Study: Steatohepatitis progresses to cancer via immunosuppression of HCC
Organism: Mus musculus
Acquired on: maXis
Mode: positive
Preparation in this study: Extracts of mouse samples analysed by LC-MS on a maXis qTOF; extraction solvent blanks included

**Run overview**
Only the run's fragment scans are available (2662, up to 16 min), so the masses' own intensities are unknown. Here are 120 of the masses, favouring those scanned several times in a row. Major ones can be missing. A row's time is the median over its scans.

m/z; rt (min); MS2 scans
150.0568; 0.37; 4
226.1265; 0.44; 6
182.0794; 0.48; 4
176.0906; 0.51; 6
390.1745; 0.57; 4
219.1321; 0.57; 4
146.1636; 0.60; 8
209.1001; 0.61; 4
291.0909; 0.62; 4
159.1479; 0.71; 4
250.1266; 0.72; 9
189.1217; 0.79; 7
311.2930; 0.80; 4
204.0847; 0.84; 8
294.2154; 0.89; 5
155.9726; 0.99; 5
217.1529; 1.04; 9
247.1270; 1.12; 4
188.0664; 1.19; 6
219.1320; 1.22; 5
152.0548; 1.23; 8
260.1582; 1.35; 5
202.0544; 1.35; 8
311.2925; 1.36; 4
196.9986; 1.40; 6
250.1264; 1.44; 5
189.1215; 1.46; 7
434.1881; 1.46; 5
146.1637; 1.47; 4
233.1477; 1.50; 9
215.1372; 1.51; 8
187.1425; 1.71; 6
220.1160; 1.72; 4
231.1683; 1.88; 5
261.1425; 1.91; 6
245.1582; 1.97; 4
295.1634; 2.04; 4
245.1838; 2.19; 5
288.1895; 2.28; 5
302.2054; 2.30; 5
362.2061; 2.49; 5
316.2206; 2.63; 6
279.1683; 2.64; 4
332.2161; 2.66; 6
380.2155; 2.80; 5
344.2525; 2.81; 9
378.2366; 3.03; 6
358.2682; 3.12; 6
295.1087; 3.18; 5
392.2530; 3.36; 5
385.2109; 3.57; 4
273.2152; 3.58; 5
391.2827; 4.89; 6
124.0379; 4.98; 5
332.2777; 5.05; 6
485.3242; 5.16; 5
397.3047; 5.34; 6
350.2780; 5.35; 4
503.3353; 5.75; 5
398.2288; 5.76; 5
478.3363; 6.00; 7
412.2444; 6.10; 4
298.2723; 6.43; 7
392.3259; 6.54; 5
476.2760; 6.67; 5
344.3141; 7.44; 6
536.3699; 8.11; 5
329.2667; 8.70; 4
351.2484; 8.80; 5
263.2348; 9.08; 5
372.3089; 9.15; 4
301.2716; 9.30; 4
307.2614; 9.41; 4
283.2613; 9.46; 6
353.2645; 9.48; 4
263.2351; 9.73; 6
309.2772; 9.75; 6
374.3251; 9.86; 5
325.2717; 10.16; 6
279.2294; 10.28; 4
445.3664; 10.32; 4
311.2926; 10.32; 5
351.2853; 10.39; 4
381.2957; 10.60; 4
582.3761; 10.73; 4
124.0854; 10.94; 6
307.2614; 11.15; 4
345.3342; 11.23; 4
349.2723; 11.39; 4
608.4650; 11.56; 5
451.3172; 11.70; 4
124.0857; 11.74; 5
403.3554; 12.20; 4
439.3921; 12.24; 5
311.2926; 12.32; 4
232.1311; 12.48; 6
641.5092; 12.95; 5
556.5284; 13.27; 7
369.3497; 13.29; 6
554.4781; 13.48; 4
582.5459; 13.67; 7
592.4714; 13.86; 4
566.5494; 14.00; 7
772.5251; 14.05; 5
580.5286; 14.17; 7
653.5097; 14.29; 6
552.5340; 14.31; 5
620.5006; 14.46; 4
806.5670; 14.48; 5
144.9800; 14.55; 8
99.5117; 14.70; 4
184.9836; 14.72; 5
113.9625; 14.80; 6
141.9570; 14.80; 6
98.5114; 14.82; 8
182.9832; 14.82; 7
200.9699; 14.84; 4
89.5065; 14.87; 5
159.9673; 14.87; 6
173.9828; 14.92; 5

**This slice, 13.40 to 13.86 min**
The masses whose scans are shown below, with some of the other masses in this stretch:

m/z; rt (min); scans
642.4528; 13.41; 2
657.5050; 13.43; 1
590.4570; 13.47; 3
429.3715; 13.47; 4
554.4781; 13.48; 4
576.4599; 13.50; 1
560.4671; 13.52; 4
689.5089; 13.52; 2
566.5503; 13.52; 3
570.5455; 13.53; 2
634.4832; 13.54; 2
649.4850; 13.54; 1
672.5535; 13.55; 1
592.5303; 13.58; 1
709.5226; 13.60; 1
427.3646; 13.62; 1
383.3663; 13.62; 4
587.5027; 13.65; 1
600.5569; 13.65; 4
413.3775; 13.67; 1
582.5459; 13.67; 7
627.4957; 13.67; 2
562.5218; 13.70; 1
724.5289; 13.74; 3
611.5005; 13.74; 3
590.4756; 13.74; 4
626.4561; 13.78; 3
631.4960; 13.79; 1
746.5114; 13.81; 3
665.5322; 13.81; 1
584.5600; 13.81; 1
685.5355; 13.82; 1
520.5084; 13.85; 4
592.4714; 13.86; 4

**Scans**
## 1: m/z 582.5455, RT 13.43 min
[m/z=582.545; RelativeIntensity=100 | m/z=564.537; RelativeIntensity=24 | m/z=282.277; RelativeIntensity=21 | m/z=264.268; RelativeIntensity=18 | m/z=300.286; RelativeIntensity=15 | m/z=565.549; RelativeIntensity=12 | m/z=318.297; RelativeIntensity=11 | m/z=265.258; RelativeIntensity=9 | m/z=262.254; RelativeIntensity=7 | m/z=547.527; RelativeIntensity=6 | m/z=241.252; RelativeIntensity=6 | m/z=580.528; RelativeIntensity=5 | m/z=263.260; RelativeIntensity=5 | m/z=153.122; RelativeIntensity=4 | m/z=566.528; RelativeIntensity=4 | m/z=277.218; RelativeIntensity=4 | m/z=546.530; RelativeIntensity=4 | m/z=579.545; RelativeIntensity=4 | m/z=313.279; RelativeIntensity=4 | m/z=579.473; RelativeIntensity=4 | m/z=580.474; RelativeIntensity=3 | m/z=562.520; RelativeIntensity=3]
Best ion formula, uncertain: C36H72NO4+.

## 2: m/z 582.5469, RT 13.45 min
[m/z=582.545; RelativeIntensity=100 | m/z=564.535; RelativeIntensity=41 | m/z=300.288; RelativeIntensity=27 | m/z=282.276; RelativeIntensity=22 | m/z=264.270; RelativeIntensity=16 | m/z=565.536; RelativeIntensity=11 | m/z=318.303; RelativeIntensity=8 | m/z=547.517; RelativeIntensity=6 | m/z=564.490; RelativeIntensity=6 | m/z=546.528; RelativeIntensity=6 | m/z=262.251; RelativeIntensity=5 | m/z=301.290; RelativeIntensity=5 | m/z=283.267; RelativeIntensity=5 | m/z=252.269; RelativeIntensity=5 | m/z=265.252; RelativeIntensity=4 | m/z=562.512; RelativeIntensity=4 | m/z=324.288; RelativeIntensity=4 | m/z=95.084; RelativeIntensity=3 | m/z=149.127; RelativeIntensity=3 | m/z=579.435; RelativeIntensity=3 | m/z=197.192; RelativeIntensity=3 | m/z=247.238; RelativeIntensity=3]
Best ion formula, uncertain: C36H72NO4+. Class: Sphingolipids.
Annotated peaks:
  m/z 582.545 precursor
  m/z 564.535 C36H70NO3+ (loss of H2O)
  m/z 324.288 C20H38NO2+
  m/z 300.288 C18H38NO2+
  m/z 282.276 C18H36NO+
  m/z 265.252 C18H33O+
  m/z 262.251 C18H32N+
  m/z 252.269 C17H34N+
  m/z 247.238 C18H31+
  m/z 95.084 C7H11+

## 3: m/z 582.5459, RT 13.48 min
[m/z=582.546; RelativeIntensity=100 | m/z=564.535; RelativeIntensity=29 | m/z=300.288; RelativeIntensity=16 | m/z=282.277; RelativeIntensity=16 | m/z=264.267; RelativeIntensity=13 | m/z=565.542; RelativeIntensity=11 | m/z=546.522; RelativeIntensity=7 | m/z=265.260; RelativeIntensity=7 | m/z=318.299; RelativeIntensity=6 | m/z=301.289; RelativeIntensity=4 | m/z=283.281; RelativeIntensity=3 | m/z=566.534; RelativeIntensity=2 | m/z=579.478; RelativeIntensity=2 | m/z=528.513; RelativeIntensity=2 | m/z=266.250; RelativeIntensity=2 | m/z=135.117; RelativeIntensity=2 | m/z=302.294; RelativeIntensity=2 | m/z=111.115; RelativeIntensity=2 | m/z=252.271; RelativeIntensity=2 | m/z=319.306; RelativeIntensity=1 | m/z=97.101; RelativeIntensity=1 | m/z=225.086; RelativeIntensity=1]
Ion formula C36H72NO4+; adduct and structure open. This scan alone may not settle the call.
Annotated peaks:
  m/z 582.546 precursor
  m/z 564.535 C36H70NO3+ (loss of H2O)
  m/z 546.522 C36H68NO2+ (loss of 2 H2O)
  m/z 528.513 C36H66NO+ (loss of 3 H2O)
  m/z 318.299 C18H40NO3+
  m/z 300.288 C18H38NO2+
  m/z 282.277 C18H36NO+
  m/z 264.267 C18H34N+
  m/z 135.117 C10H15+
  m/z 111.115 C8H15+
  m/z 97.101 C7H13+

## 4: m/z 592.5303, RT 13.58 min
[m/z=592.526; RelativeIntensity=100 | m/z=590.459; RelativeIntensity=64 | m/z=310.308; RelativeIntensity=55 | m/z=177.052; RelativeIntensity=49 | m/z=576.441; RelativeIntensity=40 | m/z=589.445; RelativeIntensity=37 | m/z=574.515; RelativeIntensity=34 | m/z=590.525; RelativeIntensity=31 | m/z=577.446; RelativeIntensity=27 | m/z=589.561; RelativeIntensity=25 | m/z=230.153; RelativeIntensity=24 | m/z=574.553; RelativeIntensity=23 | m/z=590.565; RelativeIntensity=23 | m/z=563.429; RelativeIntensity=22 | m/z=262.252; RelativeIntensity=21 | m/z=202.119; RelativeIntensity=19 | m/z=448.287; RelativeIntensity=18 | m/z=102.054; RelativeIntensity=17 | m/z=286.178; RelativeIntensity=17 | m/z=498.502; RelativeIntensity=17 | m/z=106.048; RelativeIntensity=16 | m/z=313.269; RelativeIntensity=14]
Best ion formula, uncertain: C35H71NNaO4+. This ion alone may not settle the call.

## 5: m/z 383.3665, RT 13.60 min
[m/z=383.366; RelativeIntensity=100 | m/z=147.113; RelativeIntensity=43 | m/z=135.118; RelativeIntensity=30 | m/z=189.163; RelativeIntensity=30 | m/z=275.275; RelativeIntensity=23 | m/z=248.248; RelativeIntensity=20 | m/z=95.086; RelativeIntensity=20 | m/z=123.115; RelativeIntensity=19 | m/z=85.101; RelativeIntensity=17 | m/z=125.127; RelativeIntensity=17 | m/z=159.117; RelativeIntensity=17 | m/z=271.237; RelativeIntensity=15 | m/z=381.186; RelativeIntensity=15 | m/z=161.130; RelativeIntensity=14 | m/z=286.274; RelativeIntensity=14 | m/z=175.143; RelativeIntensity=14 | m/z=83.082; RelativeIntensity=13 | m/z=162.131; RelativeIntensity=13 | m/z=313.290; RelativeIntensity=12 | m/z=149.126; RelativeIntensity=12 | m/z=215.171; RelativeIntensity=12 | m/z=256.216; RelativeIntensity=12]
Best ion formula, uncertain: C28H47+.

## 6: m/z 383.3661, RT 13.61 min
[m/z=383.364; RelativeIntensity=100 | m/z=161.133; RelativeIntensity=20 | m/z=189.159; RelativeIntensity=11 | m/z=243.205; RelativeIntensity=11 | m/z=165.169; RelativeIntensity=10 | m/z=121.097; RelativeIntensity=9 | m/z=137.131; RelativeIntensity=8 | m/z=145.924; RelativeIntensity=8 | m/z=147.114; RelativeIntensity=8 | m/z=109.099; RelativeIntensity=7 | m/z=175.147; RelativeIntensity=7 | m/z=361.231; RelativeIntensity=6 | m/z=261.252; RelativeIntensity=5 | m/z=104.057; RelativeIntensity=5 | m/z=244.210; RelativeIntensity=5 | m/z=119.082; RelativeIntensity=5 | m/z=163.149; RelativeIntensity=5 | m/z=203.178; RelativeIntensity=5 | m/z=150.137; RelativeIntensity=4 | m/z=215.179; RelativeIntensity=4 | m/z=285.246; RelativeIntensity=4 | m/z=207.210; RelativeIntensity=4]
Best ion formula, uncertain: C28H47+.

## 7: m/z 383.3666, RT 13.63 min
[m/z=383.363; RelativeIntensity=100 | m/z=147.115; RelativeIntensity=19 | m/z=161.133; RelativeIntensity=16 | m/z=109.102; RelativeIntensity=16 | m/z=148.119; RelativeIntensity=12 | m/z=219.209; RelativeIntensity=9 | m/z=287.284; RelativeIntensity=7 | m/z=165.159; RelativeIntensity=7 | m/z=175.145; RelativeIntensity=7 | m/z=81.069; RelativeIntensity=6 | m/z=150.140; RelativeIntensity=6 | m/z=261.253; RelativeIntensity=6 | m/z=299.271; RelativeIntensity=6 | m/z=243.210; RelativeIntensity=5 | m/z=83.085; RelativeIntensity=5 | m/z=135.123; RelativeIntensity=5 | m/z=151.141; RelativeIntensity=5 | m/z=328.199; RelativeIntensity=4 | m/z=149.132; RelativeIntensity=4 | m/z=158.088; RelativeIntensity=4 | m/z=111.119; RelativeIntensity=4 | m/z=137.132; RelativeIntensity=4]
Best ion formula, uncertain: C28H47+.

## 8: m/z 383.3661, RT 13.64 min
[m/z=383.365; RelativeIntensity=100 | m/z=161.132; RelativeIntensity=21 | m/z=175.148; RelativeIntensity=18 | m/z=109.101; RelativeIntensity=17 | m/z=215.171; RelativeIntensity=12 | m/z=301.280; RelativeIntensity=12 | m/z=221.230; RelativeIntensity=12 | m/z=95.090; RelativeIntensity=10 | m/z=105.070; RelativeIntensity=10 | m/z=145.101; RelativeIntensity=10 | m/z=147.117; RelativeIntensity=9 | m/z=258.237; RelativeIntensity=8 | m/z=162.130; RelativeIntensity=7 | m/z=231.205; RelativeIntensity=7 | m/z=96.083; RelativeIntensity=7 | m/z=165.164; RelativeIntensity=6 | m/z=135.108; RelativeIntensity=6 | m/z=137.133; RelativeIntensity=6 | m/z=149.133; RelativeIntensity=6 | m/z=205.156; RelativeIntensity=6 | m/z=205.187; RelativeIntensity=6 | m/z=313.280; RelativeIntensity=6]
Best ion formula, uncertain: C28H47+.

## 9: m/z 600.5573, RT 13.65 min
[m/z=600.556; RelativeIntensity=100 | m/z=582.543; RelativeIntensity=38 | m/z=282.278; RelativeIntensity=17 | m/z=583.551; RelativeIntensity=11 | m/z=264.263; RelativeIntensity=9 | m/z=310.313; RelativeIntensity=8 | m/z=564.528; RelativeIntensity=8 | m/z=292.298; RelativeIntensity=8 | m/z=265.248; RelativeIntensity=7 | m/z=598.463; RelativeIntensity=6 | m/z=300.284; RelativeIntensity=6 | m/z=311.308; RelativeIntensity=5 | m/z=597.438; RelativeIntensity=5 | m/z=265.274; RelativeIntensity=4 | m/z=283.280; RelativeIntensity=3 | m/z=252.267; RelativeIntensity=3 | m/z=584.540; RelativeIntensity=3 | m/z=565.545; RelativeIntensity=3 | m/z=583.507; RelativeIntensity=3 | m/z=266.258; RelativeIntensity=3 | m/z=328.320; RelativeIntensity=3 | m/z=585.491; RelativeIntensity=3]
C36H74NO5+; most likely C36H73NO5 as [M+H]+. No structure assigned. Class: Sphingolipids.
Annotated peaks:
  m/z 600.556 precursor
  m/z 582.543 C36H72NO4+ (loss of H2O)
  m/z 564.528 C36H70NO3+ (loss of 2 H2O)
  m/z 328.320 C20H42NO2+
  m/z 300.284 C18H38NO2+
  m/z 292.298 C20H38N+
  m/z 282.278 C18H36NO+
  m/z 265.248 C18H33O+
  m/z 252.267 C17H34N+

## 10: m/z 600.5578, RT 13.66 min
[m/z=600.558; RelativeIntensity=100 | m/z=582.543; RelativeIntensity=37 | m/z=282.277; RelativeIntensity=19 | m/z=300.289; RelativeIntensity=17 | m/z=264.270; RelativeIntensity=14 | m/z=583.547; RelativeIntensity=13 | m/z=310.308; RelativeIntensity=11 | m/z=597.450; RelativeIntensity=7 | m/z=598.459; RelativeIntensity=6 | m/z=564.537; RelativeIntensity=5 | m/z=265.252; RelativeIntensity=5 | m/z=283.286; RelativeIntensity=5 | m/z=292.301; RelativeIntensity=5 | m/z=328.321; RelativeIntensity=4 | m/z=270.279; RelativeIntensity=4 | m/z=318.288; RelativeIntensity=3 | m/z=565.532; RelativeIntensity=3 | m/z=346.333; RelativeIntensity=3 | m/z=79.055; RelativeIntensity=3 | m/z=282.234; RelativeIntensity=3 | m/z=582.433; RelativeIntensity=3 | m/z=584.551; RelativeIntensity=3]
Tentatively the lipid Cer 36:0;O4 (C36H73NO5, [M+H]+).
Annotated peaks:
  m/z 600.558 precursor
  m/z 582.543 C36H72NO4+ (loss of H2O)
  m/z 328.321 C20H42NO2+
  m/z 310.308 C20H40NO+
  m/z 300.289 C18H38NO2+
  m/z 282.277 C18H36NO+
  m/z 270.279 C17H36NO+
  m/z 265.252 C18H33O+
  m/z 79.055 C6H7+

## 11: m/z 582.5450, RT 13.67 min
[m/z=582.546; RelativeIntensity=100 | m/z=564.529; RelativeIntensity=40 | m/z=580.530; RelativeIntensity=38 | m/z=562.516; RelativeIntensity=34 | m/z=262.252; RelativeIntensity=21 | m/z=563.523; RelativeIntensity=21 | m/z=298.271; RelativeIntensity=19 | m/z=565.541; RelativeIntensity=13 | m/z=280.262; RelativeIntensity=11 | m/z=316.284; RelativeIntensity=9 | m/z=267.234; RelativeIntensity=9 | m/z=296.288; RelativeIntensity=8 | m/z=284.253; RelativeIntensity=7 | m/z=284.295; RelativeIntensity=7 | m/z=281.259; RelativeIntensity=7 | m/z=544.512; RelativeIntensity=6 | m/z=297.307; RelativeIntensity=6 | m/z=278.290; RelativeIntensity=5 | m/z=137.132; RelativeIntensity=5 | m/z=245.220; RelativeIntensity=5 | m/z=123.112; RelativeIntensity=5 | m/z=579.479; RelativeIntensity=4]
Elutes with scan 10, and the two masses fit one molecule, C36H73NO5, as [M+H]+ there and [M+H-H2O]+ here. That would make the ion C36H72NO4+.
Annotated peaks:
  m/z 582.546 precursor
  m/z 564.529 C36H70NO3+ (loss of H2O)
  m/z 316.284 C18H38NO3+
  m/z 298.271 C18H36NO2+
  m/z 284.295 C18H38NO+
  m/z 284.253 C17H34NO2+
  m/z 280.262 C18H34NO+
  m/z 262.252 C18H32N+
  m/z 137.132 C10H17+

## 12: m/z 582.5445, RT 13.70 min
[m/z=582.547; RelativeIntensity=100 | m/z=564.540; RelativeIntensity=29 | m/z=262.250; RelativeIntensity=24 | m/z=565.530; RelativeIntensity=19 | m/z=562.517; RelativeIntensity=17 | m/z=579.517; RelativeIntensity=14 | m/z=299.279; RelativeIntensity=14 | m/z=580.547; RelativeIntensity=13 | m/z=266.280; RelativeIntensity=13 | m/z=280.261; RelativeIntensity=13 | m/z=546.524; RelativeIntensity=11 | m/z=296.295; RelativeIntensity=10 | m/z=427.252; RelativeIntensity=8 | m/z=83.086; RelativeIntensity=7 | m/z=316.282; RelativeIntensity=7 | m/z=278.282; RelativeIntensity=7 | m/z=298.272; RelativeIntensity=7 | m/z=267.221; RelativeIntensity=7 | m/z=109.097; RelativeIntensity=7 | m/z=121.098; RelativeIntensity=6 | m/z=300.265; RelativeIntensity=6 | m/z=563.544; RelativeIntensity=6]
Appears at about the same time as scan 10, and together they fit one molecule, C36H73NO5, as [M+H]+ there and [M+H-H2O]+ here. That would make the ion C36H72NO4+.

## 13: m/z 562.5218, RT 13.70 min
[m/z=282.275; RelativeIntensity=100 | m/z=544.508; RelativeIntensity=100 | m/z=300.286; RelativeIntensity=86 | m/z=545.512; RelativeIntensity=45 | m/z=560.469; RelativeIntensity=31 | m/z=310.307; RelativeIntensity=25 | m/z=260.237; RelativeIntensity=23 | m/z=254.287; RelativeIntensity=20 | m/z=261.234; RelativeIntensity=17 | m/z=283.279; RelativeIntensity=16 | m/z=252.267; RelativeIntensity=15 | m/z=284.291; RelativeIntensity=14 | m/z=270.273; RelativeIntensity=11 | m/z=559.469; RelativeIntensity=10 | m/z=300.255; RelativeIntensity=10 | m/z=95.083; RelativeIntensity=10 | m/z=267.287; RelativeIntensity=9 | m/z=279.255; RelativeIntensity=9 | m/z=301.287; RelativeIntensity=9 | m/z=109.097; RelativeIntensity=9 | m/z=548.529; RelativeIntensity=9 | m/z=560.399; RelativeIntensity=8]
Neutral losses: H2O to 544.508. Tentative formulas, best first: C36H68NO3+, score 0.58. If right, neutral C36H67NO3, [M+H]+. If C36H68NO3+: assigned ions: 544.508 C36H66NO2+, 310.307 C20H40NO+, 300.286 C18H38NO2+, 284.291 C18H38NO+, 282.275 C18H36NO+, 260.237 C18H30N+, 252.267 C17H34N+. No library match.

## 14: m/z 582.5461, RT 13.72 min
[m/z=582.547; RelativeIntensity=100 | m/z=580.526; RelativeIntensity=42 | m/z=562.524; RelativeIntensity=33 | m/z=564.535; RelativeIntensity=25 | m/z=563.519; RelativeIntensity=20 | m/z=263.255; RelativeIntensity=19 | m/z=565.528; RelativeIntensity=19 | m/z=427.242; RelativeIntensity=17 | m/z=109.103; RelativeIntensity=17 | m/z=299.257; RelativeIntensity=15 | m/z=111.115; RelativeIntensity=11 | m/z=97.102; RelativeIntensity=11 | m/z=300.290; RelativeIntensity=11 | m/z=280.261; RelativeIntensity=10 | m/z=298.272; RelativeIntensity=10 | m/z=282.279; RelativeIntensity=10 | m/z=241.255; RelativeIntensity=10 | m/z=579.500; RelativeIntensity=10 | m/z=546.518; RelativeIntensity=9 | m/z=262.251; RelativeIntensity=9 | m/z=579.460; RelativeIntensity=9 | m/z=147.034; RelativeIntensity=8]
Appears at about the same time as scan 10, and together they fit one molecule, C36H73NO5, as [M+H]+ there and [M+H-H2O]+ here. So this ion is probably C36H72NO4+.

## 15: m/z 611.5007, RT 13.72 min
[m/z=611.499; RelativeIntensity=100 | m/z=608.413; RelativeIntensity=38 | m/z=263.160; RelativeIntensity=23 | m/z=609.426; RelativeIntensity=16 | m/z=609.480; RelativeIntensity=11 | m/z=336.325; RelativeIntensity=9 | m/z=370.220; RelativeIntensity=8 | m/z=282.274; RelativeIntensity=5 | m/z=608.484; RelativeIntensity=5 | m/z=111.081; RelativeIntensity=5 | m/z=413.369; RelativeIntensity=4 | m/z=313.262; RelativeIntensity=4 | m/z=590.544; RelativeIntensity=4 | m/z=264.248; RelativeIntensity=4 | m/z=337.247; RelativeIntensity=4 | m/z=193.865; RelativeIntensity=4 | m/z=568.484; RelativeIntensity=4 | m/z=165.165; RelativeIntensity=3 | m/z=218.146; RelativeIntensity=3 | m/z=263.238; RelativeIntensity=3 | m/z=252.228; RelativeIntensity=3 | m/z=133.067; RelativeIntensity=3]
Fragments with one fitting formula: 111.081 C7H11O+. Formula: undetermined. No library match.

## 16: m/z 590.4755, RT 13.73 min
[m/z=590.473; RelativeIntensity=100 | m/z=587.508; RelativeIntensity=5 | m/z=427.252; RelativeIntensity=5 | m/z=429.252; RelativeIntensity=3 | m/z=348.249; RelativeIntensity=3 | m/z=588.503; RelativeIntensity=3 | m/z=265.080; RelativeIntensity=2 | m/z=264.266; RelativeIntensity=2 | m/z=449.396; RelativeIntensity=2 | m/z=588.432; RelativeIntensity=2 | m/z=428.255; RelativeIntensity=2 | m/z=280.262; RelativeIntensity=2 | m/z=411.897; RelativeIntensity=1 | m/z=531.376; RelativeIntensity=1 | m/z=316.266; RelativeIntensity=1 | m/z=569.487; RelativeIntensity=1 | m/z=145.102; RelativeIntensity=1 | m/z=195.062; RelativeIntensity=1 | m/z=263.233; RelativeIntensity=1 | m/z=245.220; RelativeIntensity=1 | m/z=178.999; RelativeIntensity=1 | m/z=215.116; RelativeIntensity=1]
Best ion formula, uncertain: C36H64NO5+. This scan alone may not settle the call.

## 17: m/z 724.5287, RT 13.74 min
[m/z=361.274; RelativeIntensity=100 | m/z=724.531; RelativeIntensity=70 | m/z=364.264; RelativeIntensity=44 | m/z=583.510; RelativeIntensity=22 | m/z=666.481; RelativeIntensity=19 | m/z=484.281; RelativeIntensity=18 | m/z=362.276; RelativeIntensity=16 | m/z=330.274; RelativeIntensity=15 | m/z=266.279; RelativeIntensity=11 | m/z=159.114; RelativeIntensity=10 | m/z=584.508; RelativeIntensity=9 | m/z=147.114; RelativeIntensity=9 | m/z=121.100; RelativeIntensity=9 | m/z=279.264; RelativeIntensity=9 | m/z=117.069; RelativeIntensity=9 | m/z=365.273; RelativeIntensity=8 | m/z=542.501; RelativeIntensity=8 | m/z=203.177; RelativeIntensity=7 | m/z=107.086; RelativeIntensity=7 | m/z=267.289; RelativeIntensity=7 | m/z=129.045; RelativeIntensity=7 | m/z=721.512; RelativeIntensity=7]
Neutral losses: C2H8NO4P to 583.510. Fragments with one fitting formula: 117.069 C9H9+, 107.086 C8H11+. Tentative formulas, best first: C41H75NO7P+, score 0.11. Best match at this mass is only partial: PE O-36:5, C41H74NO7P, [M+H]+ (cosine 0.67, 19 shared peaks).

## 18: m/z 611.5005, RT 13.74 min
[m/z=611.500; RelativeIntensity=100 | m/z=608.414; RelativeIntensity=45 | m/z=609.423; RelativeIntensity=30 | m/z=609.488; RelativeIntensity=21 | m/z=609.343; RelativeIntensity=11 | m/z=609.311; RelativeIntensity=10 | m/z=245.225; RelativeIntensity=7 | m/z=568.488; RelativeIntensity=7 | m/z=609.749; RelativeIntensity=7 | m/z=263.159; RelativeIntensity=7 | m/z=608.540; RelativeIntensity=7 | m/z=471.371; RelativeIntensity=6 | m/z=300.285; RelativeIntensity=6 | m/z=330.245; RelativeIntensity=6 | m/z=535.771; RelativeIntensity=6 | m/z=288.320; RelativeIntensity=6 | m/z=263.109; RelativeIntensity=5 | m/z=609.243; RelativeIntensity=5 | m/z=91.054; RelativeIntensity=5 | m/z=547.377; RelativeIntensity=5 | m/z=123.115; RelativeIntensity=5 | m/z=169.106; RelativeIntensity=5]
Neutral losses: HNCO to 568.488. Fragments with one fitting formula: 91.054 C7H7+. Formula: undetermined. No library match.

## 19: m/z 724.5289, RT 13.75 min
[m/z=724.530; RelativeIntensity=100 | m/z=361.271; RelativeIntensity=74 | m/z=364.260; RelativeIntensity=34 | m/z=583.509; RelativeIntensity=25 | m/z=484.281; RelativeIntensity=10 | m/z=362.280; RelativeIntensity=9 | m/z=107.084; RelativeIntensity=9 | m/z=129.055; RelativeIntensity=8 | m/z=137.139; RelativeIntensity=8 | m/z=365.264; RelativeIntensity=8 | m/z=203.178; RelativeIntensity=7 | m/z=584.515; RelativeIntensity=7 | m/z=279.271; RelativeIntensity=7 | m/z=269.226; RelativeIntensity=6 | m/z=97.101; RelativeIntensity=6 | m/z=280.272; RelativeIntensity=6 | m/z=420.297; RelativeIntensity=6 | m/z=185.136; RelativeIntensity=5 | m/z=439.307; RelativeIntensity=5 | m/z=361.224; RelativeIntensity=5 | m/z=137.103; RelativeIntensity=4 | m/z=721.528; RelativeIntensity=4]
Probably PE O-36:5, C41H74NO7P, as [M+H]+.
Annotated peaks:
  m/z 724.530 precursor
  m/z 583.509 C39H67O3+
  m/z 484.281 C25H43NO6P+
  m/z 361.271 C23H37O3+
  m/z 269.226 C20H29+
  m/z 203.178 C15H23+
  m/z 129.055 C6H9O3+
  m/z 107.084 C8H11+
  m/z 97.101 C7H13+

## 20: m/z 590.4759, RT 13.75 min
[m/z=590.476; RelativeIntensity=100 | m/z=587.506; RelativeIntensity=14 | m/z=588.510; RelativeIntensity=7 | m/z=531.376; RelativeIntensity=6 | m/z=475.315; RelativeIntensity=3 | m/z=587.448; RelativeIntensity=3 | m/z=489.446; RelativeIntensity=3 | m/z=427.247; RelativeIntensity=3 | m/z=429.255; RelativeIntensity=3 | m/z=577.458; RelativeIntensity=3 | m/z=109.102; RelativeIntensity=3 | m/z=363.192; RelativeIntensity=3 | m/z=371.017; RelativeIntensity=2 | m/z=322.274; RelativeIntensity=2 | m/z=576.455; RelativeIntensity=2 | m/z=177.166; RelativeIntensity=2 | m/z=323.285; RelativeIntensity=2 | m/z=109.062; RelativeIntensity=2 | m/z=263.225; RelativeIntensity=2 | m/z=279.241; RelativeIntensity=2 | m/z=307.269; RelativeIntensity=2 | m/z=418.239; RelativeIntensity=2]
Best ion formula, uncertain: C36H64NO5+. This scan alone may not settle the call.

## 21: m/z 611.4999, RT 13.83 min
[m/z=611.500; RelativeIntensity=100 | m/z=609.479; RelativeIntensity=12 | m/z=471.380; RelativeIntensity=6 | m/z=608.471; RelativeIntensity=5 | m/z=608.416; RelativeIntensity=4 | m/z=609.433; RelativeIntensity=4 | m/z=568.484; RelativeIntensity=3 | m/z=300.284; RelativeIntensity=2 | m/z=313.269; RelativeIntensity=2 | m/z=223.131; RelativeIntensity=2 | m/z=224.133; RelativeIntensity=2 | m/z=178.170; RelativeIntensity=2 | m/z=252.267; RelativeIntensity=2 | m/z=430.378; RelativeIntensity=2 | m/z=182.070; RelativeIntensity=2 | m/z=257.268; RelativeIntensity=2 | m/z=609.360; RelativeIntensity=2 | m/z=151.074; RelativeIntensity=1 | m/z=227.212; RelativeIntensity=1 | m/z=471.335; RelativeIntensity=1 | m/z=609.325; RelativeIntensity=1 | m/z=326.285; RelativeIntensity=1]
Formula: undetermined. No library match.

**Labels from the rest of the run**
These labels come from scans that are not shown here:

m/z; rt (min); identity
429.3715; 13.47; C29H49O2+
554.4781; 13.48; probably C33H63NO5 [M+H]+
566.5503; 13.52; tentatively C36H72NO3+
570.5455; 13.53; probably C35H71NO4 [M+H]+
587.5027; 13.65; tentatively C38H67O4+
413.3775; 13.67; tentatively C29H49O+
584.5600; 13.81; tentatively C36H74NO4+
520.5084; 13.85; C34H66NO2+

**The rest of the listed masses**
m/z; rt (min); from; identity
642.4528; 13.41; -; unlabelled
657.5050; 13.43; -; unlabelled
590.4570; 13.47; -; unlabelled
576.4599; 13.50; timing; probably [M+Na]+ of the molecule that gives 554.4781 (C33H63NO5)
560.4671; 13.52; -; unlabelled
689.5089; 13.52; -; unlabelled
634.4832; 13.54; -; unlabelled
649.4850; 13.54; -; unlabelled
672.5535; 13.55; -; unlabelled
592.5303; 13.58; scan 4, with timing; probably [M+Na]+ of the molecule that gives 570.5455 (C35H71NO4)
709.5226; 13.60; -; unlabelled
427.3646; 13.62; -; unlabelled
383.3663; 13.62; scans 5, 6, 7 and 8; tentatively C28H47+
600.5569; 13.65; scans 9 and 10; tentatively Cer 36:0;O4, C36H73NO5 [M+H]+
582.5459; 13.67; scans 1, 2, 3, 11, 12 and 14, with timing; probably [M+H-H2O]+ of the molecule that gives 600.5569 (tentatively Cer 36:0;O4)
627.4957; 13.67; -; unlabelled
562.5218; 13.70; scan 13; unlabelled
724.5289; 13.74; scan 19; likely PE O-36:5, C41H74NO7P [M+H]+
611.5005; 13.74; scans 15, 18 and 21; unlabelled
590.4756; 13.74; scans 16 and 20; tentatively C36H64NO5+
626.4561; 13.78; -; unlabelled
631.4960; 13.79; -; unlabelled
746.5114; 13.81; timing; probably [M+Na]+ of the molecule that gives 724.5289 (likely PE O-36:5)
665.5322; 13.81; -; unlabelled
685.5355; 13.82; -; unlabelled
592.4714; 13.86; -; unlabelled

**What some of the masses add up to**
- At 13.48 min, 2 masses probably come from one molecule, C33H63NO5: 554.4781 [M+H]+ and 576.4599 [M+Na]+.
- At 13.53 min, 2 masses probably come from one molecule, C35H71NO4: 570.5455 [M+H]+ and 592.5303 [M+Na]+.
- At 13.65 min, 2 masses probably come from one molecule, tentatively Cer 36:0;O4 (C36H73NO5): 600.5569 [M+H]+ and 582.5459 [M+H-H2O]+.
- At 13.74 min, 2 masses probably come from one molecule, likely PE O-36:5 (C41H74NO7P): 724.5289 [M+H]+ and 746.5114 [M+Na]+.